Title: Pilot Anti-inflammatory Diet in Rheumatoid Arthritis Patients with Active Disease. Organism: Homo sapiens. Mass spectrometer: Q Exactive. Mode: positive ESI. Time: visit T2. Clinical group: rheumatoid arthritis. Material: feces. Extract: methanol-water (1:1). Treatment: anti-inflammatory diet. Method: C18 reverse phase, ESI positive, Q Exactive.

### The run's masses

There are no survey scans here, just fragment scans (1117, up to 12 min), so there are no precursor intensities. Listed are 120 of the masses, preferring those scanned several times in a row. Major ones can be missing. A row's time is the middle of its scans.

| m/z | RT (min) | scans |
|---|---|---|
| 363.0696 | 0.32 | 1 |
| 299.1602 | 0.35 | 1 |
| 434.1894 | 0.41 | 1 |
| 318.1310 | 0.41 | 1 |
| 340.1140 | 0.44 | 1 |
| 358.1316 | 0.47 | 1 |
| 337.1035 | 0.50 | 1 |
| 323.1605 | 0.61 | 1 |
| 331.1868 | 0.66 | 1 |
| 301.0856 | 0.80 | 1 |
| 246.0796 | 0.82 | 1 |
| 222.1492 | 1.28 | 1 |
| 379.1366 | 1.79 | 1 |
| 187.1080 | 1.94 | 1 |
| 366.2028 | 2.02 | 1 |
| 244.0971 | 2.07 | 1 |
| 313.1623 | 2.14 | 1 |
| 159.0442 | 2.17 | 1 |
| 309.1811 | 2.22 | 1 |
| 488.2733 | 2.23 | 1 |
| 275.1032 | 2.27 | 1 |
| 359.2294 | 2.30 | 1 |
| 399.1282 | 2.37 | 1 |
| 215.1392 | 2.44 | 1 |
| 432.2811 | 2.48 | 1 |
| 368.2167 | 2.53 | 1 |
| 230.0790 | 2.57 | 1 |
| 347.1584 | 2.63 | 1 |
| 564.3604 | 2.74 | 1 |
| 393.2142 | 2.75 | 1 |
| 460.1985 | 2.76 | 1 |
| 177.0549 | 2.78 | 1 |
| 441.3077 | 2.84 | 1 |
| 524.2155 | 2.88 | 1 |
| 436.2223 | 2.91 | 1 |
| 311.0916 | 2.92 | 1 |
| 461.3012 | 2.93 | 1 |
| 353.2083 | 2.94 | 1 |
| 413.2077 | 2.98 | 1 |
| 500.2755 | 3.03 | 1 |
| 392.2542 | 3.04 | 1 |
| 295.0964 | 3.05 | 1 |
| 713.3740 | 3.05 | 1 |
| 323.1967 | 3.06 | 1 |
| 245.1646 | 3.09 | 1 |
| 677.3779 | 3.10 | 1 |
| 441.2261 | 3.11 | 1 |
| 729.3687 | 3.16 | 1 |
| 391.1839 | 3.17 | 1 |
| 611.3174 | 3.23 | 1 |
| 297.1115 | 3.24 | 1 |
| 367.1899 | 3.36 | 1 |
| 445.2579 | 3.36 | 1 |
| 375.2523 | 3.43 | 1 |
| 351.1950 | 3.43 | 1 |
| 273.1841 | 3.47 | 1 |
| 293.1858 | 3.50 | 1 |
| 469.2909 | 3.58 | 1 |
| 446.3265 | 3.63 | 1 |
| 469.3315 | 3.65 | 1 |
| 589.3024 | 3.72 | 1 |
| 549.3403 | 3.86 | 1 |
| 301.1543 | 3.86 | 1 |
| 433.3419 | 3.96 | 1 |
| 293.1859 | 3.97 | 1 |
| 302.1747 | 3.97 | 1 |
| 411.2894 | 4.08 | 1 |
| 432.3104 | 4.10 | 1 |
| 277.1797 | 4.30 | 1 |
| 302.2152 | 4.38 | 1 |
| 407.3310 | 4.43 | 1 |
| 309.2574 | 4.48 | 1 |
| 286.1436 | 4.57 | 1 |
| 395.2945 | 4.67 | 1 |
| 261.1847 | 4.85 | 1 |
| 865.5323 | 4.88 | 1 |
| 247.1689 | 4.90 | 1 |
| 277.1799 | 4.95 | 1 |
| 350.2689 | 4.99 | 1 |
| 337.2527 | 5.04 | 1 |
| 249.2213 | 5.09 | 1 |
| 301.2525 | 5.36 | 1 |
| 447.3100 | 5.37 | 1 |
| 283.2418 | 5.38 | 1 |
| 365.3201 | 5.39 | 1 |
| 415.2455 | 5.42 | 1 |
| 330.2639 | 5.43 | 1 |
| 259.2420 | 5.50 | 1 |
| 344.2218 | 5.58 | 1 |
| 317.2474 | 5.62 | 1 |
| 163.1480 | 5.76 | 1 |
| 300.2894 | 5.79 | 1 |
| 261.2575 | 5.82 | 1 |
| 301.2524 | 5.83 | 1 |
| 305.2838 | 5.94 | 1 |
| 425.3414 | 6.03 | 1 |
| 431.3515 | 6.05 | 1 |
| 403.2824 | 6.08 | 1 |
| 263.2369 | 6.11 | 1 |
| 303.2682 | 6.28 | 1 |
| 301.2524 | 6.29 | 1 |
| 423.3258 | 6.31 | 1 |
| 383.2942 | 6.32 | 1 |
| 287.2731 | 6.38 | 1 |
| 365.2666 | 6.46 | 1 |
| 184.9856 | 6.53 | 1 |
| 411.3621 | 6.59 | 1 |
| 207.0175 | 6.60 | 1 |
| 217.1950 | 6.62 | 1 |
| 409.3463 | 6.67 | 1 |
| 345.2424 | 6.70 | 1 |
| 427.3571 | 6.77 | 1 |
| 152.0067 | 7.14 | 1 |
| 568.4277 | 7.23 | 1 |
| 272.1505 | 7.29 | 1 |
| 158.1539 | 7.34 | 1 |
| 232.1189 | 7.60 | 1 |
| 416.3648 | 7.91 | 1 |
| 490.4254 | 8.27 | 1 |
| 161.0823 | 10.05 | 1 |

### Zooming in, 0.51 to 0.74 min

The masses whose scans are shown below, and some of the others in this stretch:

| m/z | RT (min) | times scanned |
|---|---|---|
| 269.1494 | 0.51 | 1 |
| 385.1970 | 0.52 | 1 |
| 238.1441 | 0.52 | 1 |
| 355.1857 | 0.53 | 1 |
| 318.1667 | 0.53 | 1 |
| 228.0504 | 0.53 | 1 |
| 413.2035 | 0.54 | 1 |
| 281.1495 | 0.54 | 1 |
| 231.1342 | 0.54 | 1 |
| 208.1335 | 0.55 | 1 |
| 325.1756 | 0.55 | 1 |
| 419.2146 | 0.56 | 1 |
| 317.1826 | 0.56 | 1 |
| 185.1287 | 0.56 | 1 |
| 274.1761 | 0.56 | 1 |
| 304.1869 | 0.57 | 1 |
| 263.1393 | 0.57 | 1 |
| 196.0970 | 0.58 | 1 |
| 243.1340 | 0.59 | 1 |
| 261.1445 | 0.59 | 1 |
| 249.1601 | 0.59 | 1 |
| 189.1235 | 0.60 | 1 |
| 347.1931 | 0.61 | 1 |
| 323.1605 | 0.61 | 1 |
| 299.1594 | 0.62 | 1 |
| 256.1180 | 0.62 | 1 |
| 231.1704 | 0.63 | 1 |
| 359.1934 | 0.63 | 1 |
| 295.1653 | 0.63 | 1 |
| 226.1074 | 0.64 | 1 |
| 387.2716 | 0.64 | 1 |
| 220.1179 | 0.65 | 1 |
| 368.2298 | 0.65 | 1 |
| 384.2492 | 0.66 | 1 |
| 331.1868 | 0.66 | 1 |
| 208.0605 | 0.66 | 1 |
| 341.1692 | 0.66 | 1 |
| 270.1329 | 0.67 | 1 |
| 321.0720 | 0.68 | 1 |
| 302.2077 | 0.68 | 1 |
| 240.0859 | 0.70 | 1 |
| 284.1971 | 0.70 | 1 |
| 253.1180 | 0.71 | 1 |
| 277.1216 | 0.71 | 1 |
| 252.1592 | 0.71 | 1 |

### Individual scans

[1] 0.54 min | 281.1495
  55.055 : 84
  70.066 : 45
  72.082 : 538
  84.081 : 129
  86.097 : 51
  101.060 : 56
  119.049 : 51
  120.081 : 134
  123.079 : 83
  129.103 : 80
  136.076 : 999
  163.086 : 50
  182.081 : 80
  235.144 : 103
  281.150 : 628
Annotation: Tentatively Val-Tyr, CC(C)C(N)C(=O)NC(Cc1ccc(O)cc1)C(=O)O or a related isomer (C14H20N2O4, [M+H]+).
Possible structures for C14H20N2O4 [M+H]+ (probability): Val-Tyr, CC(C)C(N)C(=O)NC(Cc1ccc(O)cc1)C(=O)O, p=0.21; Tyrosyl-Valine, CC(C)C(NC(=O)C(N)Cc1ccc(O)cc1)C(=O)O, p=0.05; other, p=0.74
Peak assignments: 55.055 C4H7+; 70.066 C4H8N+; 72.082 C4H10N+; 84.081 C5H10N+ (C9H11NO4 lost); 86.097 C5H12N+ (C9H9NO4 lost); 101.060 C5H9O2+ (C9H12N2O2 lost); 119.049 C8H7O+ (C6H14N2O3 lost); 120.081 C8H10N+ (C6H11NO4 lost); 129.103 C6H13N2O+ (C8H8O3 lost); 136.076 C8H10NO+ (C6H11NO3 lost); 163.086 C9H11N2O+ (C5H10O3 lost); 182.081 C9H12NO3+ (C5H9NO lost); 235.144 C13H19N2O2+ (CH2O2 lost); 281.150 C14H21N2O4+ precursor

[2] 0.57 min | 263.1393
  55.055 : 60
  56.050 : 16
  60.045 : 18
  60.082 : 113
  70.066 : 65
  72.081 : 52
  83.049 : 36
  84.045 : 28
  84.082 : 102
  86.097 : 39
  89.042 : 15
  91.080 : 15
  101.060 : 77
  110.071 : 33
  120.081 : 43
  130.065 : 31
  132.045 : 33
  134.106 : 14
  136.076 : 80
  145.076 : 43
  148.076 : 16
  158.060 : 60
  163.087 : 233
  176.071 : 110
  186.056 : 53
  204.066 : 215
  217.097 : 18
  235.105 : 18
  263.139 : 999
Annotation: Comes out with scan 1, and the two masses fit one molecule, C14H20N2O4, as [M+H]+ there and [M+H-H2O]+ here. That would make the ion C14H19N2O3+.
Peak assignments: 55.055 C4H7+; 56.050 C3H6N+; 60.045 C2H6NO+; 60.082 C3H10N+; 70.066 C4H8N+ (C10H11NO3 lost); 72.081 C4H10N+ (C10H9NO3 lost); 83.049 C5H7O+ (C9H12N2O2 lost); 84.045 C4H6NO+ (C10H13NO2 lost); 84.082 C5H10N+ (C9H9NO3 lost); 86.097 C5H12N+ (C9H7NO3 lost); 101.060 C5H9O2+ (C9H10N2O lost); 120.081 C8H10N+ (C6H9NO3 lost); 130.065 C9H8N+ (C5H11NO3 lost); 132.045 C8H6NO+ (C6H13NO2 lost); 136.076 C8H10NO+ (C6H9NO2 lost); 145.076 C9H9N2+ (C5H10O3 lost); 148.076 C9H10NO+ (C5H9NO2 lost); 158.060 C10H8NO+ (C4H11NO2 lost); 163.087 C9H11N2O+ (C5H8O2 lost); 176.071 C10H10NO2+ (C4H9NO lost); 186.056 C11H8NO2+; 204.066 C11H10NO3+ (C3H9N lost); 217.097 C12H13N2O2+ (C2H6O lost); 263.139 C14H19N2O3+ precursor

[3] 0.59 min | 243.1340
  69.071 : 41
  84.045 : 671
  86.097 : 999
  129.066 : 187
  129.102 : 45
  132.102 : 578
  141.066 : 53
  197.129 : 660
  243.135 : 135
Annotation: Composition C11H19N2O4+; not identified further.
Peak assignments: 69.071 C5H9+ (C6H10N2O4 lost); 84.045 C4H6NO+ (C7H13NO3 lost); 86.097 C5H12N+ (C6H7NO4 lost); 129.066 C5H9N2O2+ (C6H10O2 lost); 129.102 C6H13N2O+ (C5H6O3 lost); 132.102 C6H14NO2+ (C5H5NO2 lost); 141.066 C6H9N2O2+ (C5H10O2 lost); 197.129 C10H17N2O2+ (CH2O2 lost); 243.135 C11H19N2O4+ precursor

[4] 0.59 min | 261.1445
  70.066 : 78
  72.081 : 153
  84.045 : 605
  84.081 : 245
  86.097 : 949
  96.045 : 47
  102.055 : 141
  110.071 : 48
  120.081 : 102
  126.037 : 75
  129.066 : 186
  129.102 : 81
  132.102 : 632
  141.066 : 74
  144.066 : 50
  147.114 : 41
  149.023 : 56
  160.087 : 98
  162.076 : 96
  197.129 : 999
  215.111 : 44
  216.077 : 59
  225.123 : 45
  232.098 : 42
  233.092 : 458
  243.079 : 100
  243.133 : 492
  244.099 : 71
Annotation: C11H21N2O5+; most likely C11H20N2O5 as [M+H]+. No structure assigned. Likely class: Carboxylic acids and derivatives.
Possible structures for C11H20N2O5 [M+H]+ (probability): Glu-Leu, CC(C)CC(NC(=O)C(N)CCC(=O)O)C(=O)O, p=0.19; glutamylisoleucine, CCC(C)C(NC(=O)C(N)CCC(=O)O)C(=O)O, p=0.10; other, p=0.71
Peak assignments: 70.066 C4H8N+ (C7H13NO5 lost); 72.081 C4H10N+ (C7H11NO5 lost); 84.045 C4H6NO+ (C7H15NO4 lost); 84.081 C5H10N+ (C6H11NO5 lost); 86.097 C5H12N+ (C6H9NO5 lost); 96.045 C5H6NO+ (C6H15NO4 lost); 102.055 C4H8NO2+ (C7H13NO3 lost); 120.081 C8H10N+; 129.066 C5H9N2O2+ (C6H12O3 lost); 129.102 C6H13N2O+ (C5H8O4 lost); 132.102 C6H14NO2+ (C5H7NO3 lost); 141.066 C6H9N2O2+ (C5H12O3 lost); 144.066 C6H10NO3+ (C5H11NO2 lost); 147.114 C6H15N2O2+ (C5H6O3 lost); 162.076 C6H12NO4+ (C5H9NO lost); 197.129 C10H17N2O2+ (CH2O2 + H2O lost); 225.123 C11H17N2O3+ (2 H2O lost)

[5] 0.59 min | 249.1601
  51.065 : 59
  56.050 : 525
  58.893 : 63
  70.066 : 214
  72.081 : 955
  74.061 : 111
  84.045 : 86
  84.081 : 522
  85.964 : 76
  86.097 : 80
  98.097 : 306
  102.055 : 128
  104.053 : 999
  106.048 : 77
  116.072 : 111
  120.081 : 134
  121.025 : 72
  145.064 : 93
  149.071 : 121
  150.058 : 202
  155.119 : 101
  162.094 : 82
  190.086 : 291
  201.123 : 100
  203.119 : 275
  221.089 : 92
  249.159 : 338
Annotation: Mass differences fit C2H6O to 203.119, C3H9N to 190.086. Low-mass fragments fit 120.081 C8H10N+, 102.055 C4H8NO2+, 98.097 C6H12N+, 84.081 C5H10N+, 84.045 C4H6NO+, 72.081 C4H10N+, 70.066 C4H8N+. Often a marker: 84.081 (lysine or pipecolate immonium), 70.066 (proline immonium); isomers are possible. Formula: undetermined. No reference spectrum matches.

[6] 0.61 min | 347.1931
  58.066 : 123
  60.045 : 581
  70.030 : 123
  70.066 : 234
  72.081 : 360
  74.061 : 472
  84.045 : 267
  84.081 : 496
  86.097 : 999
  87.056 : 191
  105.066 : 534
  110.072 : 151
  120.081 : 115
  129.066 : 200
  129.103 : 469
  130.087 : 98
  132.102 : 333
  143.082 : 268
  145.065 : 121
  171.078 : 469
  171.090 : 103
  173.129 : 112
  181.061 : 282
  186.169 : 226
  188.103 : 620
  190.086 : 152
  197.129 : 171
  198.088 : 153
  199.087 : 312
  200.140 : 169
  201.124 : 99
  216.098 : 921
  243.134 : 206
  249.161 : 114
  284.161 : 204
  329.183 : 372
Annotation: C14H27N4O6+; most likely C14H26N4O6 as [M+H]+. No structure assigned.
Peak assignments: 58.066 C3H8N+; 60.045 C2H6NO+; 70.030 C3H4NO+; 70.066 C4H8N+; 72.081 C4H10N+; 74.061 C3H8NO+; 84.045 C4H6NO+; 84.081 C5H10N+; 86.097 C5H12N+; 87.056 C3H7N2O+; 105.066 C3H9N2O2+; 110.072 C5H8N3+; 120.081 C8H10N+; 129.066 C5H9N2O2+; 129.103 C6H13N2O+; 130.087 C6H12NO2+; 132.102 C6H14NO2+; 143.082 C6H11N2O2+; 145.065 C10H9O+; 171.078 C7H11N2O3+ (C7H16N2O3 lost); 173.129 C8H17N2O2+ (C6H10N2O4 lost); 181.061 C8H9N2O3+; 188.103 C7H14N3O3+ (C7H13NO3 lost); 190.086 C11H12NO2+; 197.129 C10H17N2O2+ (C4H10N2O4 lost); 198.088 C8H12N3O3+ (C6H15NO3 lost); 199.087 C12H11N2O+; 200.140 C9H18N3O2+ (C5H9NO4 lost); 201.124 C9H17N2O3+ (C5H10N2O3 lost); 216.098 C8H14N3O4+ (C6H13NO2 lost); 243.134 C11H19N2O4+ (C3H8N2O2 lost); 284.161 C13H22N3O4+ (CH5NO2 lost); 329.183 C14H25N4O5+ (H2O lost)

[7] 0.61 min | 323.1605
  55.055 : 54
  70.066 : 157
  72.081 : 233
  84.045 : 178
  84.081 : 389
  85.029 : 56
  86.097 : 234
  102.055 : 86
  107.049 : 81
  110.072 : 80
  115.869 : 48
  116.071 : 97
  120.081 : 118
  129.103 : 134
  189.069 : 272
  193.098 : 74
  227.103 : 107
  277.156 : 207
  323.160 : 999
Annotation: Best ion formula, uncertain: C16H23N2O5+.
Peak assignments: 55.055 C4H7+; 70.066 C4H8N+; 72.081 C4H10N+; 84.045 C4H6NO+; 84.081 C5H10N+; 85.029 C4H5O2+; 86.097 C5H12N+; 102.055 C4H8NO2+; 107.049 C7H7O+; 116.071 C5H10NO2+; 120.081 C8H10N+; 129.103 C6H13N2O+ (C10H10O4 lost); 193.098 C10H13N2O2+ (C6H10O3 lost); 227.103 C10H15N2O4+ (C6H8O lost); 277.156 C15H21N2O3+ (CH2O2 lost); 323.160 C16H23N2O5+ precursor

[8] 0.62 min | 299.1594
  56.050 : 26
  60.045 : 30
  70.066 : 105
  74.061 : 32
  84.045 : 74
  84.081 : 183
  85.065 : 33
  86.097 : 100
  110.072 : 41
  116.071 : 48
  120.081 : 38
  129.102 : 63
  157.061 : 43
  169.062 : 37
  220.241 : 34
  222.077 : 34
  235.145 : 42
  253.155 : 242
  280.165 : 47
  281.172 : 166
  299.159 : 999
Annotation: Mass differences fit CH2O2 to 253.155, CH2O2 + H2O to 235.145. Low-mass fragments fit 157.061 C6H9N2O3+, 129.102 C6H13N2O+, 120.081 C8H10N+, 116.071 C5H10NO2+, 110.072 C5H8N3+, 86.097 C5H12N+, 85.065 C5H9O+, 84.081 C5H10N+, 84.045 C4H6NO+, 74.061 C3H8NO+, 70.066 C4H8N+. Often a marker: 120.081 (phenylalanine immonium), 110.072 (histidine immonium), 86.097 (leucine or isoleucine immonium); isomers are possible. Formula: undetermined. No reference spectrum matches.

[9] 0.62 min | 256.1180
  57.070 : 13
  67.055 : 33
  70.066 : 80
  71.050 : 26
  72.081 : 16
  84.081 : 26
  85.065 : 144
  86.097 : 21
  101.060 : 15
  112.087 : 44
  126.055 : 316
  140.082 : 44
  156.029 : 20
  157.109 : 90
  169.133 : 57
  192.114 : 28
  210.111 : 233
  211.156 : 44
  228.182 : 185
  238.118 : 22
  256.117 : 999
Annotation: Best ion formula, uncertain: C12H18NO5+.

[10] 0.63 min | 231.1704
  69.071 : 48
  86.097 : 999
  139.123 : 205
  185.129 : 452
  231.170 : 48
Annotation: Tentatively H-Ile-Val-OH, CCC(C)C(N)C(=O)NC(C(=O)O)C(C)C or a related isomer (C11H22N2O3, [M+H]+).
Possible structures for C11H22N2O3 [M+H]+ (probability): H-Ile-Val-OH, CCC(C)C(N)C(=O)NC(C(=O)O)C(C)C, p=0.49; Leucylvaline, CC(C)CC(N)C(=O)NC(C(=O)O)C(C)C, p=0.06; other, p=0.45
Peak assignments: 69.071 C5H9+ (C6H14N2O3 lost); 86.097 C5H12N+ (C6H11NO3 lost); 139.123 C8H15N2+ (C3H8O3 lost); 185.129 C9H17N2O2+ (C2H6O lost); 231.170 C11H23N2O3+ precursor

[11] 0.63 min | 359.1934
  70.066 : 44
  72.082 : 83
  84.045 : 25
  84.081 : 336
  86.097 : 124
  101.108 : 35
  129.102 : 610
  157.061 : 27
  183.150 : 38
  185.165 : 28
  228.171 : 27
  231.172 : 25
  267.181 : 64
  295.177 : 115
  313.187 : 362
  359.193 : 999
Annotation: Low-mass fragments fit 129.102 C6H13N2O+, 101.108 C5H13N2+, 86.097 C5H12N+, 84.081 C5H10N+, 70.066 C4H8N+. Often a marker: 86.097 (leucine or isoleucine immonium), 84.081 (lysine or pipecolate immonium); isomers are possible. Tentative formulas, best first: C15H27N4O6+, score 0.19. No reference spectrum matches.

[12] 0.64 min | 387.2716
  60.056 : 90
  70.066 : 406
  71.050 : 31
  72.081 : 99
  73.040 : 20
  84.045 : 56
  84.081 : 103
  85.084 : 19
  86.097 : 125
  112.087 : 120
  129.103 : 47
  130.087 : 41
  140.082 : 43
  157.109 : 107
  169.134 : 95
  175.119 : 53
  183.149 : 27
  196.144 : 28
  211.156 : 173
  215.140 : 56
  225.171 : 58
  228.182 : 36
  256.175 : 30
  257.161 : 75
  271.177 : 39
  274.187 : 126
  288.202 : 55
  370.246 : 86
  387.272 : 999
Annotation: C17H35N6O4+; most likely C17H34N6O4 as [M+H]+. No structure assigned.
Possible structures for C17H34N6O4 [M+H]+ (probability): Arg-Val-Ile, CCC(C)C(NC(=O)C(NC(=O)C(N)CCCN=C(N)N)C(C)C)C(=O)O, p=0.17; Arg-Val-Leu, CC(C)CC(NC(=O)C(NC(=O)C(N)CCCN=C(N)N)C(C)C)C(=O)O, p=0.09; other, p=0.74
Peak assignments: 70.066 C4H8N+; 71.050 C4H7O+; 72.081 C4H10N+; 73.040 C2H5N2O+; 84.045 C4H6NO+; 84.081 C5H10N+; 86.097 C5H12N+; 112.087 C5H10N3+; 129.103 C6H13N2O+; 130.087 C6H12NO2+; 140.082 C6H10N3O+; 157.109 C6H13N4O+; 169.134 C9H17N2O+; 175.119 C6H15N4O2+; 183.149 C10H19N2O+; 196.144 C10H18N3O+ (C7H17N3O3 lost); 211.156 C10H19N4O+ (C7H16N2O3 lost); 215.140 C10H19N2O3+ (C7H16N4O lost); 225.171 C11H21N4O+ (C6H14N2O3 lost); 228.182 C10H22N5O+ (C7H13NO3 lost); 257.161 C11H21N4O3+ (C6H14N2O lost); 271.177 C12H23N4O3+ (C5H12N2O lost); 274.187 C11H24N5O3+ (C6H11NO lost); 370.246 C17H32N5O4+ (NH3 lost); 387.272 C17H35N6O4+ precursor

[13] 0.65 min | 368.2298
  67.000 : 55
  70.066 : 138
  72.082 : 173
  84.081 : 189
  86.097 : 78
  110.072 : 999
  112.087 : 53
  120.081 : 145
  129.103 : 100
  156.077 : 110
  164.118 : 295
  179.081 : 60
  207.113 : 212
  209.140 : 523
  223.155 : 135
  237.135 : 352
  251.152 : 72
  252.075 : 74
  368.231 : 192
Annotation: C17H30N5O4+; most likely C17H29N5O4 as [M+H]+. No structure assigned.
Possible structures for C17H29N5O4 [M+H]+ (probability): CCC(C)C(NC(=O)C(NC(=O)C(N)Cc1cnc[nH]1)C(C)C)C(=O)O, p=0.17; CC(C)CC(NC(=O)C(NC(=O)C(N)Cc1cnc[nH]1)C(C)C)C(=O)O, p=0.06; other, p=0.77
Peak assignments: 70.066 C4H8N+; 72.082 C4H10N+; 84.081 C5H10N+; 86.097 C5H12N+; 110.072 C5H8N3+; 112.087 C5H10N3+; 120.081 C8H10N+; 129.103 C6H13N2O+; 156.077 C6H10N3O2+; 164.118 C9H14N3+; 179.081 C9H11N2O2+ (C8H19N3O2 lost); 207.113 C11H15N2O2+ (C6H15N3O2 lost); 209.140 C10H17N4O+ (C7H13NO3 lost); 223.155 C11H19N4O+ (C6H11NO3 lost); 237.135 C11H17N4O2+ (C6H13NO2 lost); 251.152 C12H19N4O2+ (C5H11NO2 lost); 368.231 C17H30N5O4+ precursor

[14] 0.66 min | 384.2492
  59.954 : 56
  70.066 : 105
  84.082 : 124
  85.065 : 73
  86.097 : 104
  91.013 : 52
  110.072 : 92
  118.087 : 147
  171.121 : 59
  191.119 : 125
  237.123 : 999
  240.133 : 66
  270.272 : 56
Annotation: Best ion formula, uncertain: C19H34N3O5+.
Peak assignments: 70.066 C4H8N+; 84.082 C5H10N+; 85.065 C5H9O+; 86.097 C5H12N+; 110.072 C5H8N3+; 118.087 C5H12NO2+; 191.119 C11H15N2O+ (C8H19NO4 lost); 237.123 C12H17N2O3+ (C7H17NO2 lost)

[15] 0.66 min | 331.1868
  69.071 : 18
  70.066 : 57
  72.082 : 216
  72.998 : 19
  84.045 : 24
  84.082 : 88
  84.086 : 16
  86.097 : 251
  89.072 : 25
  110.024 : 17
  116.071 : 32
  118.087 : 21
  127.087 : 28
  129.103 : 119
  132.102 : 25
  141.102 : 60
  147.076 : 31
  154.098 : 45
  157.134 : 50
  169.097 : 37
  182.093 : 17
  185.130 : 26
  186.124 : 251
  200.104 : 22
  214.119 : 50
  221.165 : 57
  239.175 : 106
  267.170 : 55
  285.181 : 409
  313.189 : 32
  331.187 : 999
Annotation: Mass differences fit CH2O2 to 285.181. Low-mass fragments fit 169.097 C8H13N2O2+, 157.134 C8H17N2O+, 154.098 C7H12N3O+, 147.076 C5H11N2O3+, 129.103 C6H13N2O+, 127.087 C6H11N2O+, 116.071 C5H10NO2+, 89.072 C3H9N2O+, 86.097 C5H12N+, 84.082 C5H10N+, 84.045 C4H6NO+, 72.082 C4H10N+, 70.066 C4H8N+. Often a marker: 86.097 (leucine or isoleucine immonium), 84.082 (lysine or pipecolate immonium); isomers are possible. Formula: undetermined. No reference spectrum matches.

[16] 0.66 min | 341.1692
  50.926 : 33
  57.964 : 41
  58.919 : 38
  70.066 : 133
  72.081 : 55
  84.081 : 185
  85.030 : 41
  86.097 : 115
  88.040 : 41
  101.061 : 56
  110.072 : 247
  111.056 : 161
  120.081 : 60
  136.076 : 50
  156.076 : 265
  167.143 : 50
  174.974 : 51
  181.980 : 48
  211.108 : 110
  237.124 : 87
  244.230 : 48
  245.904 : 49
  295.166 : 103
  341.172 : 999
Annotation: Low-mass fragments fit 136.076 C8H10NO+, 120.081 C8H10N+, 111.056 C5H7N2O+, 110.072 C5H8N3+, 88.040 C3H6NO2+, 86.097 C5H12N+, 84.081 C5H10N+, 72.081 C4H10N+, 70.066 C4H8N+. Often a marker: 136.076 (tyrosine immonium), 120.081 (phenylalanine immonium), 110.072 (histidine immonium); isomers are possible. Formula: undetermined. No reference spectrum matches.

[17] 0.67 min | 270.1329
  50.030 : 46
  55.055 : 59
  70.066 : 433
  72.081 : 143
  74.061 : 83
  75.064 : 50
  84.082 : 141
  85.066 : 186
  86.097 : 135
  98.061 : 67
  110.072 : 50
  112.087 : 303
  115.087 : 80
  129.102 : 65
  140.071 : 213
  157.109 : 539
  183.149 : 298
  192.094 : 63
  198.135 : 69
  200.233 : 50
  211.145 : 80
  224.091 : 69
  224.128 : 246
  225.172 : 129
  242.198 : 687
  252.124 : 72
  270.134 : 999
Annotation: Mass differences fit H2O to 252.124, CH2O2 to 224.128, C2H6O to 224.091. Low-mass fragments fit 157.109 C6H13N4O+, 140.071 C7H10NO2+, 129.102 C6H13N2O+, 115.087 C5H11N2O+, 112.087 C5H10N3+, 110.072 C5H8N3+, 98.061 C5H8NO+, 86.097 C5H12N+, 85.066 C5H9O+, 84.082 C5H10N+, 74.061 C3H8NO+, 72.081 C4H10N+, 70.066 C4H8N+. Often a marker: 86.097 (leucine or isoleucine immonium), 84.082 (lysine or pipecolate immonium), 70.066 (proline immonium); isomers are possible. Formula: undetermined. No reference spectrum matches.

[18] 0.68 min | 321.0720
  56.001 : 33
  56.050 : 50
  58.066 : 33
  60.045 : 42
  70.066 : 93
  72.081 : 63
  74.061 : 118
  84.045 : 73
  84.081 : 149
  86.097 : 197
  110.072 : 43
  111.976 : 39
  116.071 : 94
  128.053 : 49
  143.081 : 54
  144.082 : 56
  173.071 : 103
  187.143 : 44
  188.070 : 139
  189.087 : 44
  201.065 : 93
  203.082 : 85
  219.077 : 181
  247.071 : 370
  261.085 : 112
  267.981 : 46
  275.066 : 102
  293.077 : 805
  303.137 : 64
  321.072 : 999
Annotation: Best ion formula, uncertain: C14H13N2O7+.
Peak assignments: 56.050 C3H6N+; 60.045 C2H6NO+; 70.066 C4H8N+; 84.045 C4H6NO+; 144.082 C10H10N+ (C4H3NO7 lost); 173.071 C10H9N2O+ (C4H4O6 lost); 188.070 C11H10NO2+ (C3H3NO5 lost); 201.065 C11H9N2O2+ (C3H4O5 lost); 203.082 C11H11N2O2+ (C3H2O5 lost); 219.077 C11H11N2O3+ (C3H2O4 lost); 247.071 C12H11N2O4+ (C2H2O3 lost); 275.066 C13H11N2O5+ (CH2O2 lost); 293.077 C13H13N2O6+ (CO lost); 321.072 C14H13N2O7+ precursor

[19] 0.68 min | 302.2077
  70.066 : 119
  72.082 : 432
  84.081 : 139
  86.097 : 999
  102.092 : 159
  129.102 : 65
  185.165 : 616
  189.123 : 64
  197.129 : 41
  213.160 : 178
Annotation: Tentatively Ile-Val-Ala, CCC(C)C(N)C(=O)NC(C(=O)NC(C)C(=O)O)C(C)C or a related isomer (C14H27N3O4, [M+H]+).
Possible structures for C14H27N3O4 [M+H]+ (probability): Ile-Val-Ala, CCC(C)C(N)C(=O)NC(C(=O)NC(C)C(=O)O)C(C)C, p=0.24; Val-Ile-Ala, CCC(C)C(NC(=O)C(N)C(C)C)C(=O)NC(C)C(=O)O, p=0.04; Leu-Val-Ala, CC(C)CC(N)C(=O)NC(C(=O)NC(C)C(=O)O)C(C)C, p=0.03; other, p=0.69
Peak assignments: 70.066 C4H8N+; 72.082 C4H10N+; 84.081 C5H10N+; 86.097 C5H12N+; 102.092 C5H12NO+; 129.102 C6H13N2O+ (C8H15NO3 lost); 185.165 C10H21N2O+ (C4H7NO3 lost); 189.123 C8H17N2O3+ (C6H11NO lost); 197.129 C10H17N2O2+ (C4H11NO2 lost); 213.160 C11H21N2O2+ (C3H7NO2 lost)

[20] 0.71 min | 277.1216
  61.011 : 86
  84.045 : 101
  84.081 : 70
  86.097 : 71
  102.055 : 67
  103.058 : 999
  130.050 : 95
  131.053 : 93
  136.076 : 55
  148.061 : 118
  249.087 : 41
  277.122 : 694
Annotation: Tentative formulas, best first: C11H21N2O4S+, score 0.89. Top candidate: [M+H]+ of C11H20N2O4S. Assuming C11H21N2O4S+: fragments: 148.061 C5H10NO4+, 136.076 C8H10NO+, 131.053 C6H11OS+, 130.050 C5H8NO3+, 103.058 C5H11S+, 102.055 C4H8NO2+, 86.097 C5H12N+, 84.081 C5H10N+, 84.045 C4H6NO+, 61.011 C2H5S+. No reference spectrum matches.

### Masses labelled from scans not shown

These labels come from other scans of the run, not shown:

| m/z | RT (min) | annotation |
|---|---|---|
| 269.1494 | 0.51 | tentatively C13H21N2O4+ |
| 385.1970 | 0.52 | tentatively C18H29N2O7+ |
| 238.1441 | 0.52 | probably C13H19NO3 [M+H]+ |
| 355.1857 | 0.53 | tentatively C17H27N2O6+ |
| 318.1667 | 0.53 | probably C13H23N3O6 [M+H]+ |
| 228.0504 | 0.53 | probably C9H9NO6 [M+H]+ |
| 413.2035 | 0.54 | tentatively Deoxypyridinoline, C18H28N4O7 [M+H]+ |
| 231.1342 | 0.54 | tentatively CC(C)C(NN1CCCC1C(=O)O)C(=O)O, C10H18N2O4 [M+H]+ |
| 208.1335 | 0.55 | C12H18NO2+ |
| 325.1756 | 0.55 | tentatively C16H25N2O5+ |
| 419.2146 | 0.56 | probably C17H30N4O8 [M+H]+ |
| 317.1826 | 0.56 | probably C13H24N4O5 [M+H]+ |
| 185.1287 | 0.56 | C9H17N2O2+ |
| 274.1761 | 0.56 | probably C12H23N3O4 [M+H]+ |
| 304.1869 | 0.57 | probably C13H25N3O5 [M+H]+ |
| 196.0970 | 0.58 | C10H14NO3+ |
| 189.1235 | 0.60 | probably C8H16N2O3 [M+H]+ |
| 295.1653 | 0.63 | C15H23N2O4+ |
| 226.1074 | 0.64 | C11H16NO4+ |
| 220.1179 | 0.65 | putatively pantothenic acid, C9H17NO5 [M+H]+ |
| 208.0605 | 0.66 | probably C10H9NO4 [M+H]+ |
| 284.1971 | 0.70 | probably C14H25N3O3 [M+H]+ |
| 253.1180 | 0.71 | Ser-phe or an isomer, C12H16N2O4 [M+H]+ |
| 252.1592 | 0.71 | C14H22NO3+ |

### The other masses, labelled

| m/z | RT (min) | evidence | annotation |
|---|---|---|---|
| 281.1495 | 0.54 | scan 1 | tentatively Val-Tyr or an isomer, C14H20N2O4 [M+H]+ |
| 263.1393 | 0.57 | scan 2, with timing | probably [M+H-H2O]+ of the molecule that gives 281.1495 (tentatively Val-Tyr or an isomer) |
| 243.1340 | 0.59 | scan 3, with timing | probably [M+H-H2O]+ of the molecule that gives 261.1445 (C11H20N2O5) |
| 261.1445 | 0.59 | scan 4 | probably C11H20N2O5 [M+H]+ |
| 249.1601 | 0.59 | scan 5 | unlabelled |
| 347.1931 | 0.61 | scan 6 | probably C14H26N4O6 [M+H]+ |
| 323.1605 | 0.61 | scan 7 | tentatively C16H23N2O5+ |
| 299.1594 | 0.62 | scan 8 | unlabelled |
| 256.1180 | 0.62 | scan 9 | tentatively C12H18NO5+ |
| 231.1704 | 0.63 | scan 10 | tentatively H-Ile-Val-OH or an isomer, C11H22N2O3 [M+H]+ |
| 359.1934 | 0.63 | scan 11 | unlabelled |
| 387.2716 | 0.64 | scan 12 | probably C17H34N6O4 [M+H]+ |
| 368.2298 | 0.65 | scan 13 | probably C17H29N5O4 [M+H]+ |
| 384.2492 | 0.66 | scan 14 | tentatively C19H34N3O5+ |
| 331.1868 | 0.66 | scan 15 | unlabelled |
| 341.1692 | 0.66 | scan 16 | unlabelled |
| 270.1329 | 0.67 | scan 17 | unlabelled |
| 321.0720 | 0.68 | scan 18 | tentatively C14H13N2O7+ |
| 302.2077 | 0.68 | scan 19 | tentatively Ile-Val-Ala or an isomer, C14H27N3O4 [M+H]+ |
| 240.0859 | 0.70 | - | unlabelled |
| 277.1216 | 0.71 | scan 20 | unlabelled |

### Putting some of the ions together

- At 0.54 min, 2 masses probably come from one molecule, tentatively Val-Tyr or an isomer (C14H20N2O4): 281.1495 [M+H]+ and 263.1393 [M+H-H2O]+.
- At 0.59 min, 2 masses probably come from one molecule, C11H20N2O5: 261.1445 [M+H]+ and 243.1340 [M+H-H2O]+.